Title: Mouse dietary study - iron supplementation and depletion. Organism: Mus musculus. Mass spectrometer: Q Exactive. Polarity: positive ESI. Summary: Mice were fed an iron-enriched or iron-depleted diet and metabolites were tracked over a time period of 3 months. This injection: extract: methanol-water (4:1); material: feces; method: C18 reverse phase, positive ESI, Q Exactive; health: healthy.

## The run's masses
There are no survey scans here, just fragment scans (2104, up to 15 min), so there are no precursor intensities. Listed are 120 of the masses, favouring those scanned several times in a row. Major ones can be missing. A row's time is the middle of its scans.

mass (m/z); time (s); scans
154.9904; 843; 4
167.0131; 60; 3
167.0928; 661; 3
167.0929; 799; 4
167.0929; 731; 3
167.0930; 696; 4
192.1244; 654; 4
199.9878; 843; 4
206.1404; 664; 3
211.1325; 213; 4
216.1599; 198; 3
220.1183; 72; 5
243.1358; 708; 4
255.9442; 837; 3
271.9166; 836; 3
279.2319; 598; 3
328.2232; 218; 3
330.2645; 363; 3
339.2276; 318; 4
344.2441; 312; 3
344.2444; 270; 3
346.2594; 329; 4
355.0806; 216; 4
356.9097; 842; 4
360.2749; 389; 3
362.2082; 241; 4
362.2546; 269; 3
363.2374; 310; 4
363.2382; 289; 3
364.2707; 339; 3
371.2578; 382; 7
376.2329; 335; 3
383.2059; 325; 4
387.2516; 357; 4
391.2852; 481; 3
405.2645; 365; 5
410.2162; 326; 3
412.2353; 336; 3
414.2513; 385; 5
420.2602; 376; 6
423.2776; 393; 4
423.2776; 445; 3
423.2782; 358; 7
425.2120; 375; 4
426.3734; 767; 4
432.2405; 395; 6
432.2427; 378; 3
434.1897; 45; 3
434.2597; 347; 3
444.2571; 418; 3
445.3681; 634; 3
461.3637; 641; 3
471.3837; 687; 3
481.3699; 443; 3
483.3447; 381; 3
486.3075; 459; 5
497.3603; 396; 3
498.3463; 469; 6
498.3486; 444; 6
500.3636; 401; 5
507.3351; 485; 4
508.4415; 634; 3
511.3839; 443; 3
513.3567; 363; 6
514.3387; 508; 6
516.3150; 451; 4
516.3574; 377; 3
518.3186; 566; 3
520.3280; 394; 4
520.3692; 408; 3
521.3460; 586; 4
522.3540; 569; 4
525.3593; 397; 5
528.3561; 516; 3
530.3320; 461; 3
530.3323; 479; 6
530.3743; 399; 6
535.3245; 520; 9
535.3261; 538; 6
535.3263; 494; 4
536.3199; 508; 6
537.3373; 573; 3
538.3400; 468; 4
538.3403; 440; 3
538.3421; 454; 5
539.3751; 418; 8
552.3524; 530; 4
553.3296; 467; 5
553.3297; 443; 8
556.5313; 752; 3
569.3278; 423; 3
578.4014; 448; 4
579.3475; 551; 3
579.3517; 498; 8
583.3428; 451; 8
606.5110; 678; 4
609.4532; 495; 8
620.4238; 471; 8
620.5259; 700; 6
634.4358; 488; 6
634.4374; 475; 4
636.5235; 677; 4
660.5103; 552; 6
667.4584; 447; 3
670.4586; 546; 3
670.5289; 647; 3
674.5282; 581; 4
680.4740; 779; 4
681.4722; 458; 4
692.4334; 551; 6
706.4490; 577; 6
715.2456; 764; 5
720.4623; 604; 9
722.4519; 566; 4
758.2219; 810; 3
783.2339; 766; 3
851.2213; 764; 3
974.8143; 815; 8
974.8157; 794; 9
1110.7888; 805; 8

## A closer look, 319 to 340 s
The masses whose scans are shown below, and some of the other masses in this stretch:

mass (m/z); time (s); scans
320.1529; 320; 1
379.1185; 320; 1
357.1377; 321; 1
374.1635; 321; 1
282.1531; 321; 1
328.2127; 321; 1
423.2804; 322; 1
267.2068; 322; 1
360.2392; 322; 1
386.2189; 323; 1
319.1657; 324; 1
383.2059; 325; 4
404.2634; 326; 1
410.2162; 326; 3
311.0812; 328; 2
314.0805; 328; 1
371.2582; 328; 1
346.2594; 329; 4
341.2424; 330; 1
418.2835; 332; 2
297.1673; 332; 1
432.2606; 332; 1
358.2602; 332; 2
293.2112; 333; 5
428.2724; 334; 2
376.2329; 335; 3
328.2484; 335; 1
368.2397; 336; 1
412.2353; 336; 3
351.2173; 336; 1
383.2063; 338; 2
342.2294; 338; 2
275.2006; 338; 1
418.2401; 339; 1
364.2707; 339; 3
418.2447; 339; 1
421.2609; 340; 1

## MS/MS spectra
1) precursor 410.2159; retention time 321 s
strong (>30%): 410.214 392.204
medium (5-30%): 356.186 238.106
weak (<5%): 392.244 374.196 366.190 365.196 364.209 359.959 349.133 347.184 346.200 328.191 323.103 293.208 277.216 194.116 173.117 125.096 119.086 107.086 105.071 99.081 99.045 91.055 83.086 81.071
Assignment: Mass differences fit 3 H2O to 356.186. Formula candidates: C19H33NNaO7+, score 0.80. Top candidate: [M+Na]+ of C19H33NO7. Assuming C19H33NNaO7+: fragment formulas: 392.204 C19H31NNaO6+, 366.190 C17H29NNaO6+, 365.196 C18H30NaO6+, 347.184 C18H28NaO5+, 346.200 C18H29NNaO4+, 277.216 C16H30NaO2+, 238.106 C10H17NNaO4+, 194.116 C9H17NNaO2+, 125.096 C8H13O+, 107.086 C8H11+, 105.071 C8H9+, 99.081 C6H11O+, 99.045 C5H7O2+, 81.071 C6H9+. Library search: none.

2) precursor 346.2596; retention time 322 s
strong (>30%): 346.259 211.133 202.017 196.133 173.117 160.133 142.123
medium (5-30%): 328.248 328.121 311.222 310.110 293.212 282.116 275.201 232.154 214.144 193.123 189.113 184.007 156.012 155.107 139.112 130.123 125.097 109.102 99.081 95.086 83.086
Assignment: Likely formula C18H35NO5 ([M+H]+, ion C18H36NO5+).
Fragment ions: 346.259 C18H36NO5+ (precursor) | 328.248 C18H34NO4+ (loss of H2O) | 311.222 C18H31O4+ (loss of H2O + NH3) | 293.212 C18H29O3+ (loss of 2 H2O + NH3) | 275.201 C18H27O2+ | 232.154 C11H22NO4+ | 214.144 C11H20NO3+ | 189.113 C9H17O4+ | 173.117 C9H17O3+ | 160.133 C8H18NO2+ | 155.107 C9H15O2+ | 142.123 C8H16NO+ | 139.112 C9H15O+ | 130.123 C7H16NO+ | 125.097 C8H13O+ | 109.102 C8H13+ | 99.081 C6H11O+ | 95.086 C7H11+ | 83.086 C6H11+

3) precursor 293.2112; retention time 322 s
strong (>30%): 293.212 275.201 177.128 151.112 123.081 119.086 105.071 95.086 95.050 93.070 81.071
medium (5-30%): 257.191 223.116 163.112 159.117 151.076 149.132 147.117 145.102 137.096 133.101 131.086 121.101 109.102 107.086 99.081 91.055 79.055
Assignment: Composition C18H29O3+; not identified further.
Fragment ions: 293.212 C18H29O3+ (precursor) | 275.201 C18H27O2+ (loss of H2O) | 257.191 C18H25O+ (loss of 2 H2O) | 177.128 C12H17O+ | 163.112 C11H15O+ | 159.117 C12H15+ | 151.112 C10H15O+ | 151.076 C9H11O2+ | 149.132 C11H17+ | 147.117 C11H15+ | 145.102 C11H13+ | 137.096 C9H13O+ | 133.101 C10H13+ | 131.086 C10H11+ | 123.081 C8H11O+ | 121.101 C9H13+ | 119.086 C9H11+ | 109.102 C8H13+ | 107.086 C8H11+ | 105.071 C8H9+ | 99.081 C6H11O+ | 95.086 C7H11+ | 95.050 C6H7O+ | 93.070 C7H9+ | 91.055 C7H7+ | 81.071 C6H9+ | 79.055 C6H7+

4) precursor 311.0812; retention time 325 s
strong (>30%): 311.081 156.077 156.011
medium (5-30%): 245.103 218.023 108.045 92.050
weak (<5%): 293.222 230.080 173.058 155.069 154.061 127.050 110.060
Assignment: Level 2: Sulfadimethoxine | C12H14N4O4S | [M+H]+ | COc1cc(NS(=O)(=O)c2ccc(N)cc2)nc(OC)n1. Belongs to Benzene and substituted derivatives.
Fragment ions: 311.081 C12H15N4O4S+ (precursor) | 245.103 C12H13N4O2+ (loss of H2O2S) | 218.023 C6H8N3O4S+ (loss of C6H7N) | 156.077 C6H10N3O2+ | 156.011 C6H6NO2S+ | 154.061 C6H8N3O2+ | 127.050 C5H7N2O2+ | 110.060 C6H8NO+ | 108.045 C6H6NO+ | 92.050 C6H6N+

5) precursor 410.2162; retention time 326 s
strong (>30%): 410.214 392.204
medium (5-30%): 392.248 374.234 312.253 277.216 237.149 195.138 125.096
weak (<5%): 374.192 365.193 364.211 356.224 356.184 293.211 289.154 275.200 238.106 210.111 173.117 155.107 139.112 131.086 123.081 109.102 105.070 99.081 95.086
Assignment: Fragments with one fitting formula: 131.086 C10H11+, 109.102 C8H13+, 105.070 C8H9+, 99.081 C6H11O+, 95.086 C7H11+. No formula scored well. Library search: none.

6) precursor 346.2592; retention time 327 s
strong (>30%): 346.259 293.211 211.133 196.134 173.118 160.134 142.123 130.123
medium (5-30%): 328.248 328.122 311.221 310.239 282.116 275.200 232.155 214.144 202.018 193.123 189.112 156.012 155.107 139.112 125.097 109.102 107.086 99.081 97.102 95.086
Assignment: Likely formula C18H35NO5 ([M+H]+, ion C18H36NO5+).
Fragment ions: 346.259 C18H36NO5+ (precursor) | 310.239 C18H32NO3+ (loss of 2 H2O) | 293.211 C18H29O3+ (loss of 2 H2O + NH3) | 275.200 C18H27O2+ | 232.155 C11H22NO4+ | 214.144 C11H20NO3+ | 189.112 C9H17O4+ | 173.118 C9H17O3+ | 160.134 C8H18NO2+ | 155.107 C9H15O2+ | 142.123 C8H16NO+ | 139.112 C9H15O+ | 130.123 C7H16NO+ | 125.097 C8H13O+ | 109.102 C8H13+ | 107.086 C8H11+ | 99.081 C6H11O+ | 97.102 C7H13+ | 95.086 C7H11+

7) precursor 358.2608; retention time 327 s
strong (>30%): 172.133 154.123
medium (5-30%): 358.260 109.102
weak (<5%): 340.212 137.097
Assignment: Tentative composition C19H36NO5+.
Chance of each structure for C19H35NO5 [M+H]+: COC(=O)C=C(CC(NC(C(=O)OC(C)(C)C)C(C)C)C(C)C)OC 5% | CCCC(CC(=CC(=O)OC)OC)NC(C(=O)OC(C)(C)C)C(C)C 4% | CCCC(OC1CC(C)(C)C(N)(CC)C1=O)C(OC(C)=O)C(C)(C)O 3% | none of these 88%
Fragment ions: 358.260 C19H36NO5+ (precursor) | 172.133 C9H18NO2+ | 154.123 C9H16NO+ | 109.102 C8H13+

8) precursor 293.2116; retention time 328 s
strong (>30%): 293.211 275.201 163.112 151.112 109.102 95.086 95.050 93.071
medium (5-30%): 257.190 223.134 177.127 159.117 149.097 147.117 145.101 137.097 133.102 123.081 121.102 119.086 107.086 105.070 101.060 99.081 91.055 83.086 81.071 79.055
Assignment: Composition C18H29O3+; not identified further.
Fragment ions: 293.211 C18H29O3+ (precursor) | 275.201 C18H27O2+ (loss of H2O) | 257.190 C18H25O+ (loss of 2 H2O) | 223.134 C13H19O3+ (loss of C5H10) | 177.127 C12H17O+ | 163.112 C11H15O+ | 159.117 C12H15+ | 151.112 C10H15O+ | 149.097 C10H13O+ | 147.117 C11H15+ | 145.101 C11H13+ | 137.097 C9H13O+ | 133.102 C10H13+ | 123.081 C8H11O+ | 121.102 C9H13+ | 119.086 C9H11+ | 109.102 C8H13+ | 107.086 C8H11+ | 105.070 C8H9+ | 101.060 C5H9O2+ | 99.081 C6H11O+ | 95.086 C7H11+ | 95.050 C6H7O+ | 93.071 C7H9+ | 91.055 C7H7+ | 83.086 C6H11+ | 81.071 C6H9+ | 79.055 C6H7+

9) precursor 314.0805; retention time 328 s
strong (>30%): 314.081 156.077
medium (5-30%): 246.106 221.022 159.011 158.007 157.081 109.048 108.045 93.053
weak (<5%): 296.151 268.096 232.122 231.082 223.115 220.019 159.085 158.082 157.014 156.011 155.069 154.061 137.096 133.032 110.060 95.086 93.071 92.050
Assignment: Fragments with one fitting formula: 156.077 C6H10N3O2+, 154.061 C6H8N3O2+, 108.045 C6H6NO+, 95.086 C7H11+, 93.071 C7H9+, 92.050 C6H6N+. No formula scored well. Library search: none.

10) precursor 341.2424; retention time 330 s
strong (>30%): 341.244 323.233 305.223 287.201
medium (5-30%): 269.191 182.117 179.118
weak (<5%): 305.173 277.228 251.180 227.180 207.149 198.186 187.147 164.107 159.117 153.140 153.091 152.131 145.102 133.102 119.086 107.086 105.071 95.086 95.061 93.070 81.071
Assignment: Composition C18H33N2O4+; not identified further.
Fragment ions: 341.244 C18H33N2O4+ (precursor) | 323.233 C18H31N2O3+ (loss of H2O) | 305.223 C18H29N2O2+ (loss of 2 H2O) | 277.228 C17H29N2O+ (loss of CH2O2 + H2O) | 182.117 C10H16NO2+ | 179.118 C10H15N2O+ | 159.117 C12H15+ | 153.091 C9H13O2+ | 107.086 C8H11+ | 105.071 C8H9+ | 95.086 C7H11+ | 93.070 C7H9+

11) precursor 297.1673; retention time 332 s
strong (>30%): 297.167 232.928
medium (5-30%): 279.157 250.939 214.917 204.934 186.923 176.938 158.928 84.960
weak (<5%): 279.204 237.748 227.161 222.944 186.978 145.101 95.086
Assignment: Likely inorganic or metal-containing ion.

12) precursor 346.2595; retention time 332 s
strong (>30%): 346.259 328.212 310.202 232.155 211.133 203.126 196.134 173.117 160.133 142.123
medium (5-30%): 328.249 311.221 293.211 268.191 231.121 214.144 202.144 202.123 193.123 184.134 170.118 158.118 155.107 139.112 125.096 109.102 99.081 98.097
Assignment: Likely formula C18H35NO5 ([M+H]+, ion C18H36NO5+).
Fragment ions: 346.259 C18H36NO5+ (precursor) | 328.249 C18H34NO4+ (loss of H2O) | 311.221 C18H31O4+ (loss of H2O + NH3) | 293.211 C18H29O3+ (loss of 2 H2O + NH3) | 268.191 C15H26NO3+ | 232.155 C11H22NO4+ | 214.144 C11H20NO3+ | 202.144 C10H20NO3+ | 184.134 C10H18NO2+ | 173.117 C9H17O3+ | 170.118 C9H16NO2+ | 160.133 C8H18NO2+ | 158.118 C8H16NO2+ | 155.107 C9H15O2+ | 142.123 C8H16NO+ | 139.112 C9H15O+ | 125.096 C8H13O+ | 109.102 C8H13+ | 99.081 C6H11O+ | 98.097 C6H12N+

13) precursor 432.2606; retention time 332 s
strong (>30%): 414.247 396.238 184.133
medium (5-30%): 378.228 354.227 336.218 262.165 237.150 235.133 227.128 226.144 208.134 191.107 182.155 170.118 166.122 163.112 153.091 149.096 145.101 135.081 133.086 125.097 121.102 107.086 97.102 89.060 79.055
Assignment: Fragments with one fitting formula: 145.101 C11H13+, 125.097 C8H13O+, 121.102 C9H13+, 107.086 C8H11+, 97.102 C7H13+, 89.060 C4H9O2+, 79.055 C6H7+. No formula scored well. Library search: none.

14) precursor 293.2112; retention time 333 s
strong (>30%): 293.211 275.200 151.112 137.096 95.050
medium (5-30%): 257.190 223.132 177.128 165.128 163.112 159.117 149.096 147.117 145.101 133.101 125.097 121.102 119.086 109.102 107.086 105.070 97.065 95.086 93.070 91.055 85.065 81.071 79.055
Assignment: Composition C18H29O3+; not identified further.
Fragment ions: 293.211 C18H29O3+ (precursor) | 275.200 C18H27O2+ (loss of H2O) | 257.190 C18H25O+ (loss of 2 H2O) | 177.128 C12H17O+ | 165.128 C11H17O+ | 163.112 C11H15O+ | 159.117 C12H15+ | 151.112 C10H15O+ | 149.096 C10H13O+ | 147.117 C11H15+ | 145.101 C11H13+ | 137.096 C9H13O+ | 133.101 C10H13+ | 125.097 C8H13O+ | 121.102 C9H13+ | 119.086 C9H11+ | 109.102 C8H13+ | 107.086 C8H11+ | 105.070 C8H9+ | 97.065 C6H9O+ | 95.086 C7H11+ | 95.050 C6H7O+ | 93.070 C7H9+ | 91.055 C7H7+ | 85.065 C5H9O+ | 81.071 C6H9+ | 79.055 C6H7+

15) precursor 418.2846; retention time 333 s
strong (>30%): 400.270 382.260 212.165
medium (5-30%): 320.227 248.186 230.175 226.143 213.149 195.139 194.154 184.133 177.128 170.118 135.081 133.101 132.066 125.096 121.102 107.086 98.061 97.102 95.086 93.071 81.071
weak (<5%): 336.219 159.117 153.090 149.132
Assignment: Fragments with one fitting formula: 135.081 C9H11O+, 133.101 C10H13+, 132.066 C5H10NO3+, 121.102 C9H13+, 107.086 C8H11+, 98.061 C5H8NO+, 97.102 C7H13+, 95.086 C7H11+, 93.071 C7H9+, 81.071 C6H9+. No formula scored well. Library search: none.

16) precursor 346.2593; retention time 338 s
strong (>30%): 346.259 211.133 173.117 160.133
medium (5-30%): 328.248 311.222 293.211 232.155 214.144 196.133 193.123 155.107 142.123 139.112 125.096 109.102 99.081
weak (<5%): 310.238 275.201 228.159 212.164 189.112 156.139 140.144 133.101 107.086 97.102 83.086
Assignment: Likely formula C18H35NO5 ([M+H]+, ion C18H36NO5+).
Fragment ions: 346.259 C18H36NO5+ (precursor) | 328.248 C18H34NO4+ (loss of H2O) | 311.222 C18H31O4+ (loss of H2O + NH3) | 310.238 C18H32NO3+ (loss of 2 H2O) | 293.211 C18H29O3+ (loss of 2 H2O + NH3) | 232.155 C11H22NO4+ | 214.144 C11H20NO3+ | 212.164 C12H22NO2+ | 189.112 C9H17O4+ | 173.117 C9H17O3+ | 160.133 C8H18NO2+ | 156.139 C9H18NO+ | 155.107 C9H15O2+ | 142.123 C8H16NO+ | 140.144 C9H18N+ | 139.112 C9H15O+ | 125.096 C8H13O+ | 109.102 C8H13+ | 99.081 C6H11O+ | 97.102 C7H13+ | 83.086 C6H11+

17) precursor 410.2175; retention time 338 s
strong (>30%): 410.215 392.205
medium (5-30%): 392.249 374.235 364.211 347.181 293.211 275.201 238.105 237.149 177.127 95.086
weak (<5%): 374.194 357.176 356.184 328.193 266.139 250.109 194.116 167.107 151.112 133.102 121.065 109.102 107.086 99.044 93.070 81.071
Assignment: Fragments with one fitting formula: 133.102 C10H13+, 109.102 C8H13+, 107.086 C8H11+, 99.044 C5H7O2+, 95.086 C7H11+, 93.070 C7H9+, 81.071 C6H9+. Formula candidates: C19H33NNaO7+, score 0.19. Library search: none.

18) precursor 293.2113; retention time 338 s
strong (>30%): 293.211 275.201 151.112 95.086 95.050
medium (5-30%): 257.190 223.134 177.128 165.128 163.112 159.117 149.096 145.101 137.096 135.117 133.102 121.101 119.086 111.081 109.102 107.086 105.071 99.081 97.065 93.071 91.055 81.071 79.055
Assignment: Composition C18H29O3+; not identified further.
Fragment ions: 293.211 C18H29O3+ (precursor) | 275.201 C18H27O2+ (loss of H2O) | 257.190 C18H25O+ (loss of 2 H2O) | 223.134 C13H19O3+ (loss of C5H10) | 177.128 C12H17O+ | 165.128 C11H17O+ | 163.112 C11H15O+ | 159.117 C12H15+ | 151.112 C10H15O+ | 149.096 C10H13O+ | 145.101 C11H13+ | 137.096 C9H13O+ | 135.117 C10H15+ | 133.102 C10H13+ | 121.101 C9H13+ | 119.086 C9H11+ | 111.081 C7H11O+ | 109.102 C8H13+ | 107.086 C8H11+ | 105.071 C8H9+ | 99.081 C6H11O+ | 97.065 C6H9O+ | 95.086 C7H11+ | 95.050 C6H7O+ | 93.071 C7H9+ | 91.055 C7H7+ | 81.071 C6H9+ | 79.055 C6H7+

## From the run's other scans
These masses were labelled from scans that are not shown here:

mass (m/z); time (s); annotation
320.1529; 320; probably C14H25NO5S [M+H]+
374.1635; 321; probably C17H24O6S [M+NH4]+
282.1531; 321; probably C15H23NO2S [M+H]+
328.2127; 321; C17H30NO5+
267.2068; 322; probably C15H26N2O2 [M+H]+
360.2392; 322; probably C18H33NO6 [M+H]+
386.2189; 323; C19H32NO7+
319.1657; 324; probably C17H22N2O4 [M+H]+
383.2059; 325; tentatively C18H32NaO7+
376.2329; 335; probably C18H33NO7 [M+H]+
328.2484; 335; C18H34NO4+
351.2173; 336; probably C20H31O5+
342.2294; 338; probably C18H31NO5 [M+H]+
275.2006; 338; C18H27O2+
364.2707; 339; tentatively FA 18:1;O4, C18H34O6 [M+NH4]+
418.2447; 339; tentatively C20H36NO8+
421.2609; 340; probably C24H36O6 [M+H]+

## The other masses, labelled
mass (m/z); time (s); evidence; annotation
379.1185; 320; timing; probably [M+Na]+ of the molecule that gives 374.1635 (C17H24O6S)
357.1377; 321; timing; probably [M+H]+ of the molecule that gives 374.1635 (C17H24O6S)
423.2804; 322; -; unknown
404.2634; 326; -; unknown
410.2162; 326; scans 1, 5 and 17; unknown
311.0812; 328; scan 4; putatively Sulfadimethoxine, C12H14N4O4S [M+H]+, often an added standard
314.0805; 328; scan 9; unknown
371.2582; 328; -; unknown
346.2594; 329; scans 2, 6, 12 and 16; probably C18H35NO5 [M+H]+
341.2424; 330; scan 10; C18H33N2O4+
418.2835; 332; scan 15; unknown
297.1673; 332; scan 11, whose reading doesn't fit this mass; unknown
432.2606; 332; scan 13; unknown
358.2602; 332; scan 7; tentatively C19H36NO5+
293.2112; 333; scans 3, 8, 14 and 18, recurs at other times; C18H29O3+ (perhaps background, or a peak's tail)
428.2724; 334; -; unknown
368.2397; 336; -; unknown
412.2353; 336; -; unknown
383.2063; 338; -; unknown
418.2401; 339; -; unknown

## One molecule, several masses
- At 321 s, 3 masses probably come from one molecule, C17H24O6S: 374.1635 [M+NH4]+, 357.1377 [M+H]+ and 379.1185 [M+Na]+.